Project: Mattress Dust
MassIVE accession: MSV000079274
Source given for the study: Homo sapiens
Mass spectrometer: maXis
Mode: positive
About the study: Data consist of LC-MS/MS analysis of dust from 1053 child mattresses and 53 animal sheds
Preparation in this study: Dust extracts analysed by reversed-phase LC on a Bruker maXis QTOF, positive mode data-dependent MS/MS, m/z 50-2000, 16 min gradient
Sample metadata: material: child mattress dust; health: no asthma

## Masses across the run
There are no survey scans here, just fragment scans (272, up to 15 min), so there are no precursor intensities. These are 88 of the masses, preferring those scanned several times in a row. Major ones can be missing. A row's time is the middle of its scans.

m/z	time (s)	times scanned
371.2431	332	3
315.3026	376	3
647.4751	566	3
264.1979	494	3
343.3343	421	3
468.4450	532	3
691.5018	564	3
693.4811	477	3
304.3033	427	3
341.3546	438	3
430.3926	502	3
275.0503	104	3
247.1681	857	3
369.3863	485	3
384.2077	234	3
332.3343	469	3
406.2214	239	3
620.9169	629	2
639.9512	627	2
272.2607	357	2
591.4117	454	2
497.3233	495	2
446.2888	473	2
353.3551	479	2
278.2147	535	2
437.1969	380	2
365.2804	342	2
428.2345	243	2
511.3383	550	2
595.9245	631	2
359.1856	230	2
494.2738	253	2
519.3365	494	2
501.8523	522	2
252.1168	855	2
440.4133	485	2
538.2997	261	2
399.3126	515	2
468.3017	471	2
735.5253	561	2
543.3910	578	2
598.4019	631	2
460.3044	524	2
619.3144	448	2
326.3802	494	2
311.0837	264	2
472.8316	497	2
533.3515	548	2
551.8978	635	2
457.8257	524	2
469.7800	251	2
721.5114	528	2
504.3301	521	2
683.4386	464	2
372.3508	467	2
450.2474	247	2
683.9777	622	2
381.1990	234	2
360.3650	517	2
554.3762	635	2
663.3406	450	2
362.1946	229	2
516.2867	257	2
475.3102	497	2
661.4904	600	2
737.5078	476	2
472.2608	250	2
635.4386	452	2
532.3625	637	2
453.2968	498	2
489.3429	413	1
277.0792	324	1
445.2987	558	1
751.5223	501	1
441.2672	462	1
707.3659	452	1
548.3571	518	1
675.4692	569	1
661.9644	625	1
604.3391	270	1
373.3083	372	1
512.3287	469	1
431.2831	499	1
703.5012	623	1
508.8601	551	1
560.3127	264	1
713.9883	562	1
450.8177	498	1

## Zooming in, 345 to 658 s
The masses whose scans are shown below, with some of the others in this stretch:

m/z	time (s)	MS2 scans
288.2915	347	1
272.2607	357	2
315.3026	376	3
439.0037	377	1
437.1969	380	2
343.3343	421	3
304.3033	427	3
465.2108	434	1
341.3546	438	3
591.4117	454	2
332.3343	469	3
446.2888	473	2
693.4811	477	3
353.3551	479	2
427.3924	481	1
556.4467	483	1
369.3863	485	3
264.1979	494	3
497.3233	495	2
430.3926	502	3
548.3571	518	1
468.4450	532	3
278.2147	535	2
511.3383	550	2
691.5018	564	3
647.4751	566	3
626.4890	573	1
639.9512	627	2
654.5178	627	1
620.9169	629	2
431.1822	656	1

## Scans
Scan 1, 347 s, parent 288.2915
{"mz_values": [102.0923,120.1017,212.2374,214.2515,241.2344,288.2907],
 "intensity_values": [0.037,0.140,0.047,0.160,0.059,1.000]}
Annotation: [M]+ of C17H38NO2; a weak lead is 2,3-dihydroxypropyl-dodecyl-dimethylazanium, CCCCCCCCCCCC[N+](C)(C)CC(O)CO or something close to it. (p = 0.66).
Peak assignments:
  288.2907 C17H38NO2+ (precursor)
  214.2515 C14H32N+ (loss of C3H6O2)
  212.2374 C14H30N+ (loss of C3H8O2)
  120.1017 C5H14NO2+
  102.0923 C5H12NO+

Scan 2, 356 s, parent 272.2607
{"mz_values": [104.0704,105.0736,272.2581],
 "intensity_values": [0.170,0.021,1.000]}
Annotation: Ion formula C16H34NO2+; adduct and structure open. (p = 1.00).
Peak assignments:
  272.2581 C16H34NO2+ (precursor)
  104.0704 C4H10NO2+

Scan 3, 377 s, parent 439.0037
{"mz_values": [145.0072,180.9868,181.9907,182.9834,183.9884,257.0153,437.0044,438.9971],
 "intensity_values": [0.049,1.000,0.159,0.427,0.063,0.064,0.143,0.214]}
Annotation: Likely inorganic or metal-containing ion. (p = 0.80)

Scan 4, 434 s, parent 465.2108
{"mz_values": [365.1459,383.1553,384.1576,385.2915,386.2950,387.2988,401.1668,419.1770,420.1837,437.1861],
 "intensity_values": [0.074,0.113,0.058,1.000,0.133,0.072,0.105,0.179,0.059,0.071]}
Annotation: Tentative composition C28H30N2NaO3+. Another ion of the same compound would help confirm this. Some main peaks are unassigned, so the spectrum may be mixed.

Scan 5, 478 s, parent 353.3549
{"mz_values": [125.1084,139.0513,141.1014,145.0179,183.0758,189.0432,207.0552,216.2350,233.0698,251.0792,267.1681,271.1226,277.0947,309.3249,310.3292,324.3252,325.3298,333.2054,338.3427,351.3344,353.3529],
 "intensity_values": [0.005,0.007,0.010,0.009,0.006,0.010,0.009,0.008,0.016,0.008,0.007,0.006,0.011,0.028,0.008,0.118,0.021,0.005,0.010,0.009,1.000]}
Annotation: Ion formula C22H45N2O+; adduct and structure open. This scan alone may not settle the call. (p = 0.93).
Peak assignments:
  353.3529 C22H45N2O+ (precursor)
  324.3252 C21H42NO+ (loss of CH3N)
  309.3249 C20H41N2+ (loss of C2H4O)
  141.1014 C7H13N2O+
  125.1084 C7H13N2+

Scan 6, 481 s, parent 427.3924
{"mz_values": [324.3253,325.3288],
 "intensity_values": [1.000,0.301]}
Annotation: [M+H]+ of C25H50N2O3; a weak lead is carboxymethyl-dimethyl-[3-(octadecanoylamino)propyl]azanium, CCCCCCCCCCCCCCCCCC(=O)NCCC[N+](C)(C)CC(=O)[O-] or something close to it. (p = 0.69).
Peak assignments:
  324.3253 C21H42NO+

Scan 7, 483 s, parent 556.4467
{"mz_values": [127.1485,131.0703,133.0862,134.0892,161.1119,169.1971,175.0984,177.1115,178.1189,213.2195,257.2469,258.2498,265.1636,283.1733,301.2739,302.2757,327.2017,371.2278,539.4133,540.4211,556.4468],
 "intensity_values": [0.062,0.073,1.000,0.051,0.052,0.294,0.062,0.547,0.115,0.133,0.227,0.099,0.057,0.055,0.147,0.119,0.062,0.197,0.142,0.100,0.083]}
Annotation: [M+NH4]+ of C28H58O9; a weak lead is Octaethylene glycol monododecyl ether, CCCCCCCCCCCCOCCOCCOCCOCCOCCOCCOCCOCCO or something close to it. (p = 0.59). Class: Organooxygen compounds.
Peak assignments:
  556.4468 C28H62NO9+ (precursor)
  539.4133 C28H59O9+ (loss of NH3)
  371.2278 C16H35O9+
  327.2017 C14H31O8+
  301.2739 C18H37O3+
  283.1733 C12H27O7+
  265.1636 C12H25O6+
  257.2469 C16H33O2+
  213.2195 C14H29O+
  177.1115 C8H17O4+
  133.0862 C6H13O3+
  131.0703 C6H11O3+
  127.1485 C9H19+

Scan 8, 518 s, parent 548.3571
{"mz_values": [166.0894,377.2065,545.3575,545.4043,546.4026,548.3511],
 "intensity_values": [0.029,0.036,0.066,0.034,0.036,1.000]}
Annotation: Tentative composition C31H50NO7+. Another ion of the same compound would help confirm this.

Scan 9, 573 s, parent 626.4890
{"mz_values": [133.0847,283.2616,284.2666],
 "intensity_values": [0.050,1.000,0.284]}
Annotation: [M+NH4]+ of C32H64O10; probably CCCCCCCCCCCCCCCC(=O)OCCOCCOCCOCCOCCOCCOCCOCCO or a near isomer. (p = 0.79). Class: Fatty Acyls.
Peak assignments:
  283.2616 C18H35O2+
  133.0847 C6H13O3+

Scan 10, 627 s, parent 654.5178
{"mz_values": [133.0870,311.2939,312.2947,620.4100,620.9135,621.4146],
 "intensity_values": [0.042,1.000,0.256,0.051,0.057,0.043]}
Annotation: [M+NH4]+ of C34H68O10; probably CCCCCCCCCCCCCCCCCC(=O)OCCOCCOCCOCCOCCOCCOCCOCCO or a near isomer. (p = 0.73). Class: Fatty Acyls.
Peak assignments:
  311.2939 C20H39O2+

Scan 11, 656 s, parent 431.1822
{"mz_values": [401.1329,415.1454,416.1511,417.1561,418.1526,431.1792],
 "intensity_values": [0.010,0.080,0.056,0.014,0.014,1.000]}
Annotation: [M+H]+ of C26H26N2O2S; best candidate, uncertain: CC(C)(C)c1ccc2oc(-c3ccc(-c4nc5cc(C(C)(C)C)ccc5o4)s3)nc2c1. (p = 0.59). Class: Benzoxazoles.
Peak assignments:
  431.1792 C26H27N2O2S+ (precursor)
  415.1454 C25H23N2O2S+ (loss of CH4)
  401.1329 C24H21N2O2S+ (loss of C2H6)
Chance of each structure for C26H26N2O2S [M+H]+:
  CC(C)(C)c1ccc2oc(-c3ccc(-c4nc5cc(C(C)(C)C)ccc5o4)s3)nc2c1, p=0.59
  CC1(C)CCN2CCC(C)(C)c3c2c1cc1cc(-c2nc4ccccc4s2)c(=O)oc31, p=0.05
  other, p=0.36

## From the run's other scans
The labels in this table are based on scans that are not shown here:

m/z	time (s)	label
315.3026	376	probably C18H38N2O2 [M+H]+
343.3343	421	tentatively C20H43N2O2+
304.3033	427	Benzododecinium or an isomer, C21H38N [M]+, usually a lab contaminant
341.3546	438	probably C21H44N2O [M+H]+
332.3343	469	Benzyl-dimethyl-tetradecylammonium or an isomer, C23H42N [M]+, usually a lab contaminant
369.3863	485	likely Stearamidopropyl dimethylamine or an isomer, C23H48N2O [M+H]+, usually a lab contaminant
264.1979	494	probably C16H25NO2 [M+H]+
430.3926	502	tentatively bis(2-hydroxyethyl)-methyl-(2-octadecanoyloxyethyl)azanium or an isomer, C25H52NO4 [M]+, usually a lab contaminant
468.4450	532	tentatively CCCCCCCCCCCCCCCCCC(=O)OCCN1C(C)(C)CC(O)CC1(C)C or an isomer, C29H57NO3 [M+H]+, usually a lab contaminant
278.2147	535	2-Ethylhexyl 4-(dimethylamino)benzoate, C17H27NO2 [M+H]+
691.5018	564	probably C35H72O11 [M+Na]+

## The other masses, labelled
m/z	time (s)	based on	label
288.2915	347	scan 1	tentatively 2,3-dihydroxypropyl-dodecyl-dimethylazanium or an isomer, C17H38NO2 [M]+, usually a lab contaminant
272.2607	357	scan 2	C16H34NO2+
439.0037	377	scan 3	probably an inorganic or metal-containing ion
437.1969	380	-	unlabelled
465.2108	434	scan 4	tentatively C28H30N2NaO3+ (the spectrum may be mixed)
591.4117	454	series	probably a PEG-type polymer or detergent, in a series 44.026 Da apart in neutral mass
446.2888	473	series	probably a PEG-type polymer or detergent, in a series 44.026 Da apart in neutral mass
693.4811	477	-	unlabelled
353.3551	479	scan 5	probably C22H45N2O+
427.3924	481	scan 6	tentatively carboxymethyl-dimethyl-[3-(octadecanoylamino)propyl]azanium or an isomer, C25H50N2O3 [M+H]+, usually a lab contaminant
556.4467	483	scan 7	tentatively Octaethylene glycol monododecyl ether or an isomer, C28H58O9 [M+NH4]+, usually a lab contaminant
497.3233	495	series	probably a PEG-type polymer or detergent, in a series 44.026 Da apart in neutral mass
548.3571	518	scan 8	tentatively C31H50NO7+
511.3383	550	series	probably a PEG-type polymer or detergent, in a series 44.026 Da apart in neutral mass
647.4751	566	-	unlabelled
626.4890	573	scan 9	likely CCCCCCCCCCCCCCCC(=O)OCCOCCOCCOCCOCCOCCOCCOCCO or an isomer, C32H64O10 [M+NH4]+, usually a lab contaminant
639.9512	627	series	probably a PEG-type polymer or detergent, in a series 44.026 Da apart in neutral mass
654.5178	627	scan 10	likely CCCCCCCCCCCCCCCCCC(=O)OCCOCCOCCOCCOCCOCCOCCOCCO or an isomer, C34H68O10 [M+NH4]+, usually a lab contaminant
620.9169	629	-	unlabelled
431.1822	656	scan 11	tentatively CC(C)(C)c1ccc2oc(-c3ccc(-c4nc5cc(C(C)(C)C)ccc5o4)s3)nc2c1, C26H26N2O2S [M+H]+, usually a lab contaminant